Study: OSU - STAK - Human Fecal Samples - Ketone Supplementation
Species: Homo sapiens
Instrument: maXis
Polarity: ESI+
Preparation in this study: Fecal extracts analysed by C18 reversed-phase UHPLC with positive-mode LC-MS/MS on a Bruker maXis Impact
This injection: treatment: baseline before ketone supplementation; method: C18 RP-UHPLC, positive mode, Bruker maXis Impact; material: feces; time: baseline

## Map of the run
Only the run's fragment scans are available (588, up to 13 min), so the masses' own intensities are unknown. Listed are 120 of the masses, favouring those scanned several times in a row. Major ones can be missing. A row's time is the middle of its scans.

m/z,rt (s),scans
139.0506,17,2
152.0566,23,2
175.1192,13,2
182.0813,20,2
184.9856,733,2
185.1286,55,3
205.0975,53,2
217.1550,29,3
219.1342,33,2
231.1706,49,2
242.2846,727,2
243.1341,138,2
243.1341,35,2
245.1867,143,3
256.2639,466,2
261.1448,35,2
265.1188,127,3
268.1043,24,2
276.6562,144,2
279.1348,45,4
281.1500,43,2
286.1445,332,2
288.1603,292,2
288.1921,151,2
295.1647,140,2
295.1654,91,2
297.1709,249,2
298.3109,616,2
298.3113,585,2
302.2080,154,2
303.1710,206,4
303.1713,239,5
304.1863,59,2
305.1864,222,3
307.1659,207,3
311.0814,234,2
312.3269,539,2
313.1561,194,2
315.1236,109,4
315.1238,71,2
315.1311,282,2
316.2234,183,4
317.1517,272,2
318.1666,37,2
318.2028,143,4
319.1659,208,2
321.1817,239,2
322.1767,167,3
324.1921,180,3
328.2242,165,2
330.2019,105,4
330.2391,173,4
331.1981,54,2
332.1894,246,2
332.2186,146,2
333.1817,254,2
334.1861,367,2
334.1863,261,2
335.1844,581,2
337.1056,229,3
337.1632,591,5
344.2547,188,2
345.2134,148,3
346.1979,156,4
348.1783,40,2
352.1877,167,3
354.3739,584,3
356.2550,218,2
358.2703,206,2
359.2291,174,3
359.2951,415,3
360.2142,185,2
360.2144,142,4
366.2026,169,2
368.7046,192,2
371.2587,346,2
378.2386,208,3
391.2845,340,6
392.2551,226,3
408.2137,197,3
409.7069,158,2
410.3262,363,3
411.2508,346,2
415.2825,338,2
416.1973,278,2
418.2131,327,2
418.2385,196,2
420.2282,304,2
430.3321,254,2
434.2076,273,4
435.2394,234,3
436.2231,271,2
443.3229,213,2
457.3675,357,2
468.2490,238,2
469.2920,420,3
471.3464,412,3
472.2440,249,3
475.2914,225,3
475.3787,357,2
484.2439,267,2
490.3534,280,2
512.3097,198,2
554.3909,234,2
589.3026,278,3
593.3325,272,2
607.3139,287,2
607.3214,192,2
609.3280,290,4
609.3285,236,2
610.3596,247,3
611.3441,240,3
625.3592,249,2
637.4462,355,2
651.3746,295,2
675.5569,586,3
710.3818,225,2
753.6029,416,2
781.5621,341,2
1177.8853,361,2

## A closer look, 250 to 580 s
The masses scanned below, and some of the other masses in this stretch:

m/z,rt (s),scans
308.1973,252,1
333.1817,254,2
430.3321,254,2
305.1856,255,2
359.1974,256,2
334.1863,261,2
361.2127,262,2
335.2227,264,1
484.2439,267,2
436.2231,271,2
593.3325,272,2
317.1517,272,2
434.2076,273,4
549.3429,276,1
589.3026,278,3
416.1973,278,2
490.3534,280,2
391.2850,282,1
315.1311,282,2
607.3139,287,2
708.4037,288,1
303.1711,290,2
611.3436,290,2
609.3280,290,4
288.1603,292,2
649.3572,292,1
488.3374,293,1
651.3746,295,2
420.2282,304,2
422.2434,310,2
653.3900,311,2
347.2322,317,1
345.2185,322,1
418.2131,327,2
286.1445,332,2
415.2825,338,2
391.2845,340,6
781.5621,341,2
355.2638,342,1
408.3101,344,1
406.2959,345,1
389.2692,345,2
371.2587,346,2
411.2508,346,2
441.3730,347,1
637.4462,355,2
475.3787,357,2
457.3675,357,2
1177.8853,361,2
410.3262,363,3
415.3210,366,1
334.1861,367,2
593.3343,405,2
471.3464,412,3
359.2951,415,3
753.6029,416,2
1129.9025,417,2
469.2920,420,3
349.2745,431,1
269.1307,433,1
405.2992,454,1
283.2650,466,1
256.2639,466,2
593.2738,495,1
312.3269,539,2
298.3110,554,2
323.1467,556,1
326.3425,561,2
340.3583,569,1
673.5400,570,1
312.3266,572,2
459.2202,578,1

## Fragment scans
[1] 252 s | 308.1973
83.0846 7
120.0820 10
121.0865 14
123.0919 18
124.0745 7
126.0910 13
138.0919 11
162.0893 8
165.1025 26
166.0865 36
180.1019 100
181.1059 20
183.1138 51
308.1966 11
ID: Ion C16H26N3O3+, likely [M+H]+ of C16H25N3O3; structure open. Estimated probability 0.96.
Annotated peaks: 83.0846: C6H11+; 121.0865: C5H13O3+ (loss of C11H13N3); 123.0919: C7H11N2+ (loss of C9H15NO3); 126.0910: C7H12NO+ (loss of C9H14N2O2); 138.0919: C8H12NO+ (loss of C8H14N2O2); 165.1025: C9H13N2O+ (loss of C7H13NO2); 166.0865: C9H12NO2+ (loss of C7H14N2O); 180.1019: C10H14NO2+ (loss of C6H12N2O); 308.1966: C16H26N3O3+ (precursor)

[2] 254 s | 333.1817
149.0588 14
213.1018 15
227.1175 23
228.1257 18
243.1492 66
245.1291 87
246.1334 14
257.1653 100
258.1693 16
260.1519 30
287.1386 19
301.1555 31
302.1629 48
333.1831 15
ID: Ion C18H25N2O4+, likely [M+H]+ of C18H24N2O4; structure open. Estimated probability 0.91.
Annotated peaks: 149.0588: C9H9O2+ (loss of C9H16N2O2); 213.1018: C13H13N2O+ (loss of C5H12O3); 227.1175: C14H15N2O+ (loss of C4H10O3); 228.1257: C14H16N2O+•; 243.1492: C15H19N2O+ (loss of C3H6O3); 245.1291: C14H17N2O2+ (loss of C4H8O2); 257.1653: C16H21N2O+ (loss of C2H4O3); 260.1519: C15H20N2O2+•; 287.1386: C16H19N2O3+ (loss of C2H6O); 301.1555: C17H21N2O3+ (loss of CH4O); 302.1629: C17H22N2O3+•; 333.1831: C18H25N2O4+ (precursor)

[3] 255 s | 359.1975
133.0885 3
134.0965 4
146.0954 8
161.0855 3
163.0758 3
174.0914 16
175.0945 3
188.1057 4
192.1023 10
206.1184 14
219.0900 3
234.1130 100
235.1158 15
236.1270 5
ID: The ion is C20H27N2O4+. Estimated probability 0.94.
Annotated peaks: 146.0954: C10H12N+; 174.0914: C11H12NO+ (loss of C9H15NO3); 192.1023: C11H14NO2+ (loss of C9H13NO2); 206.1184: C12H16NO2+ (loss of C8H11NO2); 234.1130: C13H16NO3+ (loss of C7H11NO); 236.1270: C13H18NO3+ (loss of C7H9NO)

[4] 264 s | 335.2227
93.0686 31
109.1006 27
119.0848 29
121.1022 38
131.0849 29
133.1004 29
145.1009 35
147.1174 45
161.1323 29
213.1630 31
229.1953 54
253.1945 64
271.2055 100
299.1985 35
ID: Ion C20H31O4+, likely [M+H]+ of C20H30O4; structure open. Estimated probability 0.77.
Structure candidates for C20H30O4 [M+H]+, most likely first: C=CC1(C)CC(O)C2(CCC3C(C)(C(=O)O)CCCC3(C)C2=O)C1: 16%; something else: 84%
Annotated peaks: 109.1006: C8H13+; 119.0848: C9H11+; 131.0849: C10H11+; 133.1004: C10H13+; 145.1009: C11H13+ (loss of C9H18O4); 147.1174: C11H15+ (loss of C9H16O4); 161.1323: C12H17+ (loss of C8H14O4); 213.1630: C16H21+ (loss of C4H10O4); 229.1953: C17H25+ (loss of C3H6O4); 253.1945: C19H25+; 271.2055: C19H27O+ (loss of CH2O2 + H2O)

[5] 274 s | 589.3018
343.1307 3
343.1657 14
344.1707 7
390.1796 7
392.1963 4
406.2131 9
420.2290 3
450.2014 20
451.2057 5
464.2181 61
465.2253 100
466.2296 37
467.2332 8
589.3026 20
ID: Ion C33H41N4O6+, likely [M+H]+ of C33H40N4O6; structure open. Estimated probability 0.96. Class: Tetrapyrroles and derivatives.
Structure candidates for C33H40N4O6 [M+H]+, most likely first: CC=C1C(=CC2=NC(=Cc3[nH]c(CC4NC(=O)C(CC)=C4C)c(C)c3CCC(=O)O)C(CCC(=O)O)=C2C)NC(=O)C1C (in silico): 13%; something else: 87%
Annotated peaks: 343.1657: C19H23N2O4+; 390.1796: C23H24N3O3+ (loss of C10H17NO3); 406.2131: C24H28N3O3+ (loss of C9H13NO3); 450.2014: C25H28N3O5+ (loss of C8H13NO); 464.2181: C26H30N3O5+ (loss of C7H11NO); 589.3026: C33H41N4O6+ (precursor)

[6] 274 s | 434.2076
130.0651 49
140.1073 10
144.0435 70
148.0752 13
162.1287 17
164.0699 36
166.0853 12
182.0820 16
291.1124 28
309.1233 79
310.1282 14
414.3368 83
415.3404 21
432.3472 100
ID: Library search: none. Formula: undetermined. Fragments with one fitting formula: 140.1073 C8H14NO+, 130.0651 C9H8N+. Often a marker: 130.0651 (indole methylene); isomers are possible.

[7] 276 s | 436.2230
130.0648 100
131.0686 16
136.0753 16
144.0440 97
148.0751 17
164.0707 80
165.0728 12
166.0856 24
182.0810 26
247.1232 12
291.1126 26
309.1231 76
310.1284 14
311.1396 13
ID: Best ion formula, uncertain: C25H30N3O4+. Estimated probability 0.87.
Annotated peaks: 130.0648: C9H8N+; 136.0753: C8H10NO+; 144.0440: C9H6NO+; 148.0751: C9H10NO+; 164.0707: C9H10NO2+; 166.0856: C9H12NO2+; 182.0810: C9H12NO3+; 247.1232: C17H15N2+ (loss of C8H15NO4); 291.1126: C18H15N2O2+ (loss of C7H15NO2); 309.1231: C18H17N2O3+ (loss of C7H13NO); 311.1396: C18H19N2O3+ (loss of C7H11NO)

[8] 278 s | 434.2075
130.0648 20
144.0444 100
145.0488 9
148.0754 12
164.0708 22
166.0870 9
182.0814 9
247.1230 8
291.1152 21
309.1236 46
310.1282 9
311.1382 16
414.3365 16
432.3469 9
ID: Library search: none. Formula: undetermined. Fragments with one fitting formula: 166.0870 C9H12NO2+, 130.0648 C9H8N+. Often a marker: 130.0648 (indole methylene); isomers are possible.

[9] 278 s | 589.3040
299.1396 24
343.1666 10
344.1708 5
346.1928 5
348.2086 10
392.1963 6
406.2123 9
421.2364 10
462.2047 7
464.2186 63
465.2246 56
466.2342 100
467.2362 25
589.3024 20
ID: Ion C33H41N4O6+, likely [M+H]+ of C33H40N4O6; structure open. Estimated probability 0.86. Class: Tetrapyrroles and derivatives.
Structure candidates for C33H40N4O6 [M+H]+, most likely first: CC=C1C(=CC2=NC(=Cc3[nH]c(CC4NC(=O)C(CC)=C4C)c(C)c3CCC(=O)O)C(CCC(=O)O)=C2C)NC(=O)C1C (in silico): 13%; something else: 87%
Annotated peaks: 299.1396: C17H19N2O3+; 343.1666: C19H23N2O4+; 392.1963: C23H26N3O3+ (loss of C10H15NO3); 406.2123: C24H28N3O3+ (loss of C9H13NO3); 462.2047: C31H28NO3+; 464.2186: C26H30N3O5+ (loss of C7H11NO); 466.2342: C26H32N3O5+ (loss of C7H9NO); 589.3024: C33H41N4O6+ (precursor)

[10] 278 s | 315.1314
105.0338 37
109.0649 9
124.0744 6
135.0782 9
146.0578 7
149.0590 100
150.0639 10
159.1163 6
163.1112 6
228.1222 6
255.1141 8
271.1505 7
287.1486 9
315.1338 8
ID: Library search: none. Formula: undetermined. Fragments with one fitting formula: 159.1163 C12H15+, 109.0649 C7H9O+.

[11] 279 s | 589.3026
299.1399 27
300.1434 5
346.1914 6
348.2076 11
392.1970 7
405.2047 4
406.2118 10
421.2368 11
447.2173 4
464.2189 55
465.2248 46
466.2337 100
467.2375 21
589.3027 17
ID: Ion C33H41N4O6+, likely [M+H]+ of C33H40N4O6; structure open. Estimated probability 0.87. Class: Tetrapyrroles and derivatives.
Structure candidates for C33H40N4O6 [M+H]+, most likely first: CC=C1C(=CC2=NC(=Cc3[nH]c(CC4NC(=O)C(CC)=C4C)c(C)c3CCC(=O)O)C(CCC(=O)O)=C2C)NC(=O)C1C (in silico): 13%; something else: 87%
Annotated peaks: 299.1399: C17H19N2O3+; 346.1914: C22H24N3O+; 348.2076: C22H26N3O+; 392.1970: C23H26N3O3+ (loss of C10H15NO3); 406.2118: C24H28N3O3+ (loss of C9H13NO3); 464.2189: C26H30N3O5+ (loss of C7H11NO); 466.2337: C26H32N3O5+ (loss of C7H9NO); 589.3027: C33H41N4O6+ (precursor)

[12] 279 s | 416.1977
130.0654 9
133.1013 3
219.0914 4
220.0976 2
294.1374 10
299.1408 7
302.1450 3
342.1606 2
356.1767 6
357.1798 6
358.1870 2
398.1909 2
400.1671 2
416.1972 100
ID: Best ion formula, uncertain: C25H26N3O3+. Estimated probability 0.54.
Annotated peaks: 130.0654: C9H8N+; 133.1013: C10H13+; 219.0914: C15H11N2+ (loss of C10H15NO3); 220.0976: C12H14NO3+ (loss of C13H12N2); 294.1374: C18H18N2O2+•; 299.1408: C20H17N3+•; 342.1606: C22H20N3O+ (loss of C3H6O2); 400.1671: C24H22N3O3+ (loss of CH4); 416.1972: C25H26N3O3+ (precursor)

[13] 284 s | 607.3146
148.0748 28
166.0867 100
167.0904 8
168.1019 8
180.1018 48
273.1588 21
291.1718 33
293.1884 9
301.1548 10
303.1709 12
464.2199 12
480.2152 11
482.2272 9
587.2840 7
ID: Best ion formula, uncertain: C33H43N4O7+. Estimated probability 0.88. Class: Tetrapyrroles and derivatives.
Annotated peaks: 148.0748: C9H10NO+; 166.0867: C9H12NO2+; 168.1019: C9H14NO2+; 180.1018: C10H14NO2+; 273.1588: C16H21N2O2+; 291.1718: C19H21N3+•; 301.1548: C17H21N2O3+; 303.1709: C17H23N2O3+; 480.2152: C31H30NO4+; 482.2272: C26H32N3O6+ (loss of C7H11NO)

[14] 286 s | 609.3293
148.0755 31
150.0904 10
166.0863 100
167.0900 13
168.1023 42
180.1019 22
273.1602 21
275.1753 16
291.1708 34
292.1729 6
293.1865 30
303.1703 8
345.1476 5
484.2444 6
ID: Ion C33H45N4O7+, likely [M+H]+ of C33H44N4O7; structure open. Estimated probability 0.86. Class: Tetrapyrroles and derivatives.
Structure candidates for C33H44N4O7 [M+H]+, most likely first: CCC1=C(C)C(Cc2[nH]c(Cc3[nH]c(CC4NC(=O)C(C)=C4CCO)c(C)c3CCC(=O)O)c(CCC(=O)O)c2C)NC1=O: 10%; something else: 90%
Annotated peaks: 148.0755: C9H10NO+; 150.0904: C9H12NO+; 166.0863: C9H12NO2+; 168.1023: C9H14NO2+; 180.1019: C10H14NO2+; 273.1602: C16H21N2O2+; 275.1753: C16H23N2O2+; 291.1708: C16H23N2O3+; 293.1865: C16H25N2O3+; 303.1703: C17H23N2O3+; 345.1476: C23H21O3+; 484.2444: C26H34N3O6+ (loss of C7H11NO)

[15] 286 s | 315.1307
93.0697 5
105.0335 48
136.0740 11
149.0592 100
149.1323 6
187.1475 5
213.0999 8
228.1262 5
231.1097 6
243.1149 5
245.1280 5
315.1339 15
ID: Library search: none. Formula candidates: C12H19N4O6+ 0.15. Fragments with one fitting formula: 149.1323 C11H17+.

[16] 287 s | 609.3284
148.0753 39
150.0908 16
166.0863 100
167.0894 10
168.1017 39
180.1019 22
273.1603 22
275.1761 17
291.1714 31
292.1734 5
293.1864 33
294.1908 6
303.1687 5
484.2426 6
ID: Ion C33H45N4O7+, likely [M+H]+ of C33H44N4O7; structure open. Estimated probability 0.87. Class: Tetrapyrroles and derivatives.
Structure candidates for C33H44N4O7 [M+H]+, most likely first: CCC1=C(C)C(Cc2[nH]c(Cc3[nH]c(CC4NC(=O)C(C)=C4CCO)c(C)c3CCC(=O)O)c(CCC(=O)O)c2C)NC1=O: 10%; something else: 90%
Annotated peaks: 148.0753: C9H10NO+; 150.0908: C9H12NO+; 166.0863: C9H12NO2+; 168.1017: C9H14NO2+; 180.1019: C10H14NO2+; 273.1603: C16H21N2O2+; 275.1761: C16H23N2O2+; 291.1714: C16H23N2O3+; 293.1864: C16H25N2O3+; 303.1687: C17H23N2O3+; 484.2426: C26H34N3O6+ (loss of C7H11NO)

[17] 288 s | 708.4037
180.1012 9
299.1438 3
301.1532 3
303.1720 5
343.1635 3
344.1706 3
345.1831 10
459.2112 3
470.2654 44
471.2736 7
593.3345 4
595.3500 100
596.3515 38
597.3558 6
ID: Formula only (level 4): C41H50FN7O3, [M+H]+.
Annotated peaks: 180.1012: C10H14NO2+; 303.1720: C15H20FN6+; 595.3500: C36H45N5O3+•

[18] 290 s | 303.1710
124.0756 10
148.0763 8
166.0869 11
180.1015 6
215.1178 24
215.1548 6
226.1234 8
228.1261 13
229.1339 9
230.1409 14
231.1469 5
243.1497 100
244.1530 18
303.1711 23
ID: The ion is C17H23N2O3+. Estimated probability 1.00. Class: Tetrapyrroles and derivatives.
Annotated peaks: 124.0756: C7H10NO+ (loss of C10H13NO2); 148.0763: C9H10NO+ (loss of C8H13NO2); 166.0869: C9H12NO2+ (loss of C8H11NO); 180.1015: C10H14NO2+ (loss of C7H9NO); 215.1178: C13H15N2O+ (loss of C4H8O2); 215.1548: C14H19N2+ (loss of C3H4O3); 226.1234: C15H16NO+ (loss of C2H7NO2); 228.1261: C14H16N2O+•; 229.1339: C14H17N2O+ (loss of C3H6O2); 230.1409: C14H18N2O+•; 243.1497: C15H19N2O+ (loss of C2H4O2); 303.1711: C17H23N2O3+ (precursor)

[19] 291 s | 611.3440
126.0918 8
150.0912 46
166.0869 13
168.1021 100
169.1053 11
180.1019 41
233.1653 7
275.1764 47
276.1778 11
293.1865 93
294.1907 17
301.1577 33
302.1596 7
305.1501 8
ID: Ion C33H47N4O7+, likely [M+H]+ of C33H46N4O7; structure open. Estimated probability 0.83. Class: Tetrapyrroles and derivatives.
Annotated peaks: 126.0918: C7H12NO+; 150.0912: C9H12NO+; 166.0869: C9H12NO2+; 168.1021: C9H14NO2+; 180.1019: C10H14NO2+; 233.1653: C14H21N2O+; 275.1764: C16H23N2O2+; 293.1865: C16H25N2O3+; 301.1577: C22H21O+; 305.1501: C16H21N2O4+

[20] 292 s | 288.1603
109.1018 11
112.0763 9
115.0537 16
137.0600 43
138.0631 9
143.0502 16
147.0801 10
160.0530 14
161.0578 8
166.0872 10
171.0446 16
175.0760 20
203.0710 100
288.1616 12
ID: The ion is C17H22NO3+. Estimated probability 1.00. Class: Phenols.
Annotated peaks: 109.1018: C8H13+ (loss of C9H9NO3); 112.0763: C6H10NO+ (loss of C11H12O2); 115.0537: C9H7+ (loss of C8H15NO3); 137.0600: C8H9O2+ (loss of C9H13NO); 147.0801: C10H11O+ (loss of C7H11NO2); 171.0446: C11H7O2+ (loss of C6H15NO); 175.0760: C11H11O2+ (loss of C6H11NO); 203.0710: C12H11O3+ (loss of C5H11N); 288.1616: C17H22NO3+ (precursor)

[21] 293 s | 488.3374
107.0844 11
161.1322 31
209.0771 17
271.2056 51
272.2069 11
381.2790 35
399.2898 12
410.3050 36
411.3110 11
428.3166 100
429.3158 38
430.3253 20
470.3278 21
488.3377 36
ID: Ion C29H46NO5+, likely [M+H]+ of C29H45NO5; structure open. Estimated probability 0.92. Class: Steroids and steroid derivatives.
Annotated peaks: 161.1322: C12H17+; 271.2056: C19H27O+; 381.2790: C26H37O2+ (loss of C3H9NO3); 399.2898: C26H39O3+ (loss of C3H7NO2); 410.3050: C27H40NO2+ (loss of C2H6O3); 428.3166: C27H42NO3+ (loss of C2H4O2); 470.3278: C29H44NO4+ (loss of H2O); 488.3377: C29H46NO5+ (precursor)

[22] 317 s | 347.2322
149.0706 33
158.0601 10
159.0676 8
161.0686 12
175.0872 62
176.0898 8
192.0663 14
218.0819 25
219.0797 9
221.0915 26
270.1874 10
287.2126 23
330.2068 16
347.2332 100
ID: Ion C20H31N2O3+, likely [M+H]+ of C20H30N2O3; structure open. Estimated probability 0.88.
Annotated peaks: 149.0706: C8H9N2O+ (loss of C12H22O2); 158.0601: C10H8NO+ (loss of C10H23NO2); 159.0676: C10H9NO+•; 175.0872: C10H11N2O+ (loss of C10H20O2); 192.0663: C10H10NO3+ (loss of C10H21N); 218.0819: C12H12NO3+ (loss of C8H19N); 221.0915: C11H13N2O3+ (loss of C9H18); 287.2126: C18H27N2O+ (loss of C2H4O2); 330.2068: C20H28NO3+ (loss of NH3); 347.2332: C20H31N2O3+ (precursor)

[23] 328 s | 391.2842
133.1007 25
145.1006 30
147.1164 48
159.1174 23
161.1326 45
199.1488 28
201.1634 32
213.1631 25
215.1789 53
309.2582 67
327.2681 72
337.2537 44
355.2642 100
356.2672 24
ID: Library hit: 12-Ketolithocholic acid; C24H38O4; [M+H]+; CC(CCC(=O)O)C1CCC2C3CCC4CC(O)CCC4(C)C3CC(=O)C12C. Compound class: Lipids and lipid-like molecules / Steroids and steroid derivatives.
Annotated peaks: 133.1007: C10H13+; 145.1006: C11H13+; 147.1164: C11H15+; 159.1174: C12H15+; 161.1326: C12H17+; 199.1488: C15H19+ (loss of C9H20O4); 201.1634: C15H21+ (loss of C9H18O4); 213.1631: C16H21+ (loss of C8H18O4); 215.1789: C16H23+ (loss of C8H16O4); 309.2582: C23H33+; 327.2681: C23H35O+ (loss of CH2O2 + H2O); 337.2537: C24H33O+ (loss of 3 H2O); 355.2642: C24H35O2+ (loss of 2 H2O)

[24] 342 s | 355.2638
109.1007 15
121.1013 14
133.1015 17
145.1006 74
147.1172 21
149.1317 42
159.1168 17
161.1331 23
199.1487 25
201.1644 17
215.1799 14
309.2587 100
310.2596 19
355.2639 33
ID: This mass peaks at the same time as that of scan 23, and together they fit one molecule, C24H38O4, as [M+H]+ there and [M+H-2H2O]+ here. That would make the ion C24H35O2+.
Annotated peaks: 109.1007: C8H13+; 121.1013: C9H13+; 133.1015: C10H13+; 145.1006: C11H13+; 147.1172: C11H15+; 149.1317: C11H17+; 159.1168: C12H15+ (loss of C12H20O2); 161.1331: C12H17+ (loss of C12H18O2); 199.1487: C15H19+ (loss of C9H16O2); 201.1644: C15H21+ (loss of C9H14O2); 215.1799: C16H23+ (loss of C8H12O2); 309.2587: C23H33+ (loss of CH2O2); 355.2639: C24H35O2+ (precursor)

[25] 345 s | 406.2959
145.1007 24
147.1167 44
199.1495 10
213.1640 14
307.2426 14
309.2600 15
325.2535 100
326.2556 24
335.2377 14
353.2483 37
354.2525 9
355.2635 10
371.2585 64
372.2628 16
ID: Ion C24H40NO4+, likely [M+NH4]+ of C24H36O4; structure open. Estimated probability 0.96. Class: Steroids and steroid derivatives.
Structure candidates for C24H36O4 [M+NH4]+, most likely first: 3,12-Diketocholanic acid, CC(CCC(=O)O)C1CCC2C3CCC4CC(=O)CCC4(C)C3CC(=O)C12C: 45%; 3,7-Diketocholanic acid, CC(CCC(=O)O)C1CCC2C3C(=O)CC4CC(=O)CCC4(C)C3CCC12C: 7%; something else: 48%
Annotated peaks: 145.1007: C11H13+; 147.1167: C11H15+; 213.1640: C16H21+ (loss of C8H19NO4); 307.2426: C23H31+; 325.2535: C23H33O+; 335.2377: C24H31O+; 353.2483: C24H33O2+ (loss of 2 H2O + NH3); 371.2585: C24H35O3+ (loss of H2O + NH3)

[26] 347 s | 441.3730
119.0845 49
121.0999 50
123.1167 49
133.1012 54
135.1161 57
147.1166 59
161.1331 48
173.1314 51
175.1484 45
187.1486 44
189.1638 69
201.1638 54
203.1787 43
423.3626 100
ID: The ion is C30H49O2+. Estimated probability 1.00. Class: Prenol lipids.
Annotated peaks: 119.0845: C9H11+; 123.1167: C9H15+; 133.1012: C10H13+; 135.1161: C10H15+; 147.1166: C11H15+; 161.1331: C12H17+; 173.1314: C13H17+; 175.1484: C13H19+; 187.1486: C14H19+; 189.1638: C14H21+; 201.1638: C15H21+; 203.1787: C15H23+; 423.3626: C30H47O+ (loss of H2O)

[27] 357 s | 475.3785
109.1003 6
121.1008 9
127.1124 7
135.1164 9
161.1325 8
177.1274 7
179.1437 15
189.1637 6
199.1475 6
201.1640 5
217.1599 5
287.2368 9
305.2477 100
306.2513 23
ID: The ion is C30H51O4+. Estimated probability 0.98.
Structure candidates for C30H50O4 [M+H]+, most likely first: Bryodulcosigenin, CC(CCC(O)C(C)(C)O)C1CCC2(C)C3CC=C4C(CCC(O)C4(C)C)C3(C)C(=O)CC12C: 30%; CCC=CCC=CCC=CCC=CCCCCCCC(=O)OC(CCC)CCCCCC(=O)O: 3%; something else: 67%
Annotated peaks: 109.1003: C8H13+; 121.1008: C9H13+; 127.1124: C8H15O+; 135.1164: C10H15+; 161.1325: C12H17+; 177.1274: C12H17O+; 179.1437: C12H19O+; 189.1637: C14H21+; 199.1475: C15H19+; 201.1640: C15H21+; 287.2368: C20H31O+ (loss of C10H20O3); 305.2477: C20H33O2+ (loss of C10H18O2)

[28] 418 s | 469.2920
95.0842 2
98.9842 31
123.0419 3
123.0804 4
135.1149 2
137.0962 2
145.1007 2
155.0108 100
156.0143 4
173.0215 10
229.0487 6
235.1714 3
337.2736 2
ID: Tentatively the lipid LPG O-16:1 (C22H45O8P, [M+H]+). Estimated probability 0.67.
Annotated peaks: 98.9842: H4O4P+; 155.0108: C3H8O5P+; 173.0215: C3H10O6P+

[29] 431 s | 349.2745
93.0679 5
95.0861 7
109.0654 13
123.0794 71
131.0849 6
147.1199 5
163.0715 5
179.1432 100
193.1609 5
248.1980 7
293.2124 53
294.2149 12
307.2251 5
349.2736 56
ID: Best ion formula, uncertain: C22H37O3+. This spectrum alone may not be enough to confirm it. Estimated probability 0.62.
Structure candidates for C22H36O3 [M+H]+, most likely first: 12,15-Epoxy-13,14-dimethyleicosa-10,12,14-trienoic acid, CCCCCc1oc(C=CCCCCCCCCC(=O)O)c(C)c1C: 22%; something else: 78%
Annotated peaks: 95.0861: C7H11+; 109.0654: C7H9O+; 123.0794: C8H11O+; 131.0849: C10H11+; 179.1432: C12H19O+ (loss of C10H18O2); 293.2124: C18H29O3+ (loss of C4H8); 307.2251: C19H31O3+ (loss of C3H6); 349.2736: C22H37O3+ (precursor)

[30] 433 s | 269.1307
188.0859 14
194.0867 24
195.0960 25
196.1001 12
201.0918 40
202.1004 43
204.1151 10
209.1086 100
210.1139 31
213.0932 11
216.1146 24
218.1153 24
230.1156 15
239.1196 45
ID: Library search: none. Formula: undetermined. Precursor loses CH2O to 239.1196, C2H4O2 to 209.1086.

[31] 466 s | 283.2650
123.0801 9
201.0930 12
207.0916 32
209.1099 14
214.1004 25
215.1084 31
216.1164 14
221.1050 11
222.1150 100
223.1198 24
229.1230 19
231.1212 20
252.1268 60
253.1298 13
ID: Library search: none. Formula: undetermined.

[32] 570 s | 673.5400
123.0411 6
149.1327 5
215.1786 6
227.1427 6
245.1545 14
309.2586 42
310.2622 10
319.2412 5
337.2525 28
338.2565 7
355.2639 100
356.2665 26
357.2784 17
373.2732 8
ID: Ion C42H73O6+, likely [M+H]+ of C42H72O6; structure open. Estimated probability 0.95. Class: Steroids and steroid derivatives.
Structure candidates for C42H72O6 [M+H]+, most likely first: CCCCCCC(O)CCCCCCCCCCC(=O)OC1CCC2(C)C(CCC3C2CC(=O)C2(C)C(C(C)CCC(=O)O)CCC32)C1 (in silico): 9%; CCCCCCCCC=CCCCCCCCC(=O)OC1CCC2(C)C(C1)CC(O)C1C2CC(O)C2(C)C(C(C)CCC(=O)O)CCC12: 7%; something else: 84%
Annotated peaks: 149.1327: C11H17+; 215.1786: C16H23+; 227.1427: C16H19O+; 245.1545: C16H21O2+; 309.2586: C23H33+; 319.2412: C24H31+; 337.2525: C24H33O+; 355.2639: C24H35O2+; 357.2784: C24H37O2+; 373.2732: C24H37O3+

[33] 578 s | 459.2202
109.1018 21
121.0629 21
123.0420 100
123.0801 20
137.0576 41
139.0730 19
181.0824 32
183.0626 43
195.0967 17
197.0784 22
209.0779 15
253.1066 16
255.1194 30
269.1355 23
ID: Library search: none. Formula: undetermined. Fragments with one fitting formula: 109.1018 C8H13+.

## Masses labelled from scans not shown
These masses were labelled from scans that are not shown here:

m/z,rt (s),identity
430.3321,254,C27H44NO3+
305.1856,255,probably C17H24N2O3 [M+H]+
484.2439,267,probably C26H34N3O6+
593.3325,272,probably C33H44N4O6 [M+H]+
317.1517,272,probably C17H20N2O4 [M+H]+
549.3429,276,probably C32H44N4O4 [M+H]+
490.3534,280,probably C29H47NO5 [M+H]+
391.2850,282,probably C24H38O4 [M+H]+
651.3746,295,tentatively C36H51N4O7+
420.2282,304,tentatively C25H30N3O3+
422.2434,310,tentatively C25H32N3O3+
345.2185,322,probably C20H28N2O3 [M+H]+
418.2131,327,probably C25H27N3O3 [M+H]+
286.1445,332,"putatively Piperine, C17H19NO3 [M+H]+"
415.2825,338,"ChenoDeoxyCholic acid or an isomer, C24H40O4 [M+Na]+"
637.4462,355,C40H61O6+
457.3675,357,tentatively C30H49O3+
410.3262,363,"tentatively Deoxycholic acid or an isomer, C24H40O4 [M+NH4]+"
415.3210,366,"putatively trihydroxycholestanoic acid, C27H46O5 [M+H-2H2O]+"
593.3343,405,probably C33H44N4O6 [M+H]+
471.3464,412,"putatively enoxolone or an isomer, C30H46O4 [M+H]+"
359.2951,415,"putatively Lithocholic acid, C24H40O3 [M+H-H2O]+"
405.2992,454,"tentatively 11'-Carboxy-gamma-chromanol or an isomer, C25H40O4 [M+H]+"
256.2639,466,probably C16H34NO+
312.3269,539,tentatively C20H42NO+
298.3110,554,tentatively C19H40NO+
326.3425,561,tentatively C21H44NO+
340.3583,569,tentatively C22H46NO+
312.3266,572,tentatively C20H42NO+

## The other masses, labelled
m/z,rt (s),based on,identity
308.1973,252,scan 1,probably C16H25N3O3 [M+H]+
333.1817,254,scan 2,probably C18H24N2O4 [M+H]+
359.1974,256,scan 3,C20H27N2O4+
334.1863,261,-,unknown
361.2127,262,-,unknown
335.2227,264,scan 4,probably C20H30O4 [M+H]+
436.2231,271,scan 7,tentatively C25H30N3O4+
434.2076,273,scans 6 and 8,unknown
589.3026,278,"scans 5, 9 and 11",probably C33H40N4O6 [M+H]+
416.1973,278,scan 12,tentatively C25H26N3O3+
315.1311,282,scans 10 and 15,unknown
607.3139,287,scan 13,tentatively C33H43N4O7+
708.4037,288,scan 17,probably C41H50FN7O3 [M+H]+
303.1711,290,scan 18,C17H23N2O3+
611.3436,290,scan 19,probably C33H46N4O7 [M+H]+
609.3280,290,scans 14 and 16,probably C33H44N4O7 [M+H]+
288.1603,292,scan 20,C17H22NO3+
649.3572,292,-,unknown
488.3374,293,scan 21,probably C29H45NO5 [M+H]+
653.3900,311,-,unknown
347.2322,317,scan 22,probably C20H30N2O3 [M+H]+
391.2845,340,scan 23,"putatively 12-Ketolithocholic acid, C24H38O4 [M+H]+"
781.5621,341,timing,probably [2M+H]+ of the molecule that gives 391.2845 (putatively 12-Ketolithocholic acid)
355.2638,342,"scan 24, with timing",probably [M+H-2H2O]+ of the molecule that gives 391.2845 (putatively 12-Ketolithocholic acid)
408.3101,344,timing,probably [M+NH4]+ of the molecule that gives 391.2845 (putatively 12-Ketolithocholic acid)
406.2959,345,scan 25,probably C24H36O4 [M+NH4]+
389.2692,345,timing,probably [M+H]+ of the molecule that gives 406.2959 (C24H36O4)
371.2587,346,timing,probably [M+H-H2O]+ of the molecule that gives 406.2959 (C24H36O4)
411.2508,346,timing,probably [M+Na]+ of the molecule that gives 406.2959 (C24H36O4)
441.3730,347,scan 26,C30H49O2+
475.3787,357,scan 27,C30H51O4+
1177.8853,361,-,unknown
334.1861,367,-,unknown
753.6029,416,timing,probably [2M+H]+ of the molecule that gives 359.2951 (putatively Lithocholic acid)
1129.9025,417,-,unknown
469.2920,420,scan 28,"tentatively LPG O-16:1, C22H45O8P [M+H]+"
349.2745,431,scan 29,tentatively C22H37O3+
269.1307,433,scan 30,unknown
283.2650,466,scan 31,unknown
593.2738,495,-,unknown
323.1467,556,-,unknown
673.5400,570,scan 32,probably C42H72O6 [M+H]+
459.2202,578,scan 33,unknown

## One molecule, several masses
- At 340 s, 4 masses probably come from one molecule, putatively 12-Ketolithocholic acid (C24H38O4): 391.2845 [M+H]+, 408.3101 [M+NH4]+, 355.2638 [M+H-2H2O]+ and 781.5621 [2M+H]+.
- At 345 s, 4 masses probably come from one molecule, C24H36O4: 406.2959 [M+NH4]+, 389.2692 [M+H]+, 411.2508 [M+Na]+ and 371.2587 [M+H-H2O]+.
- At 415 s, 2 masses probably come from one molecule, putatively Lithocholic acid (C24H40O3): 359.2951 [M+H-H2O]+ and 753.6029 [2M+H]+.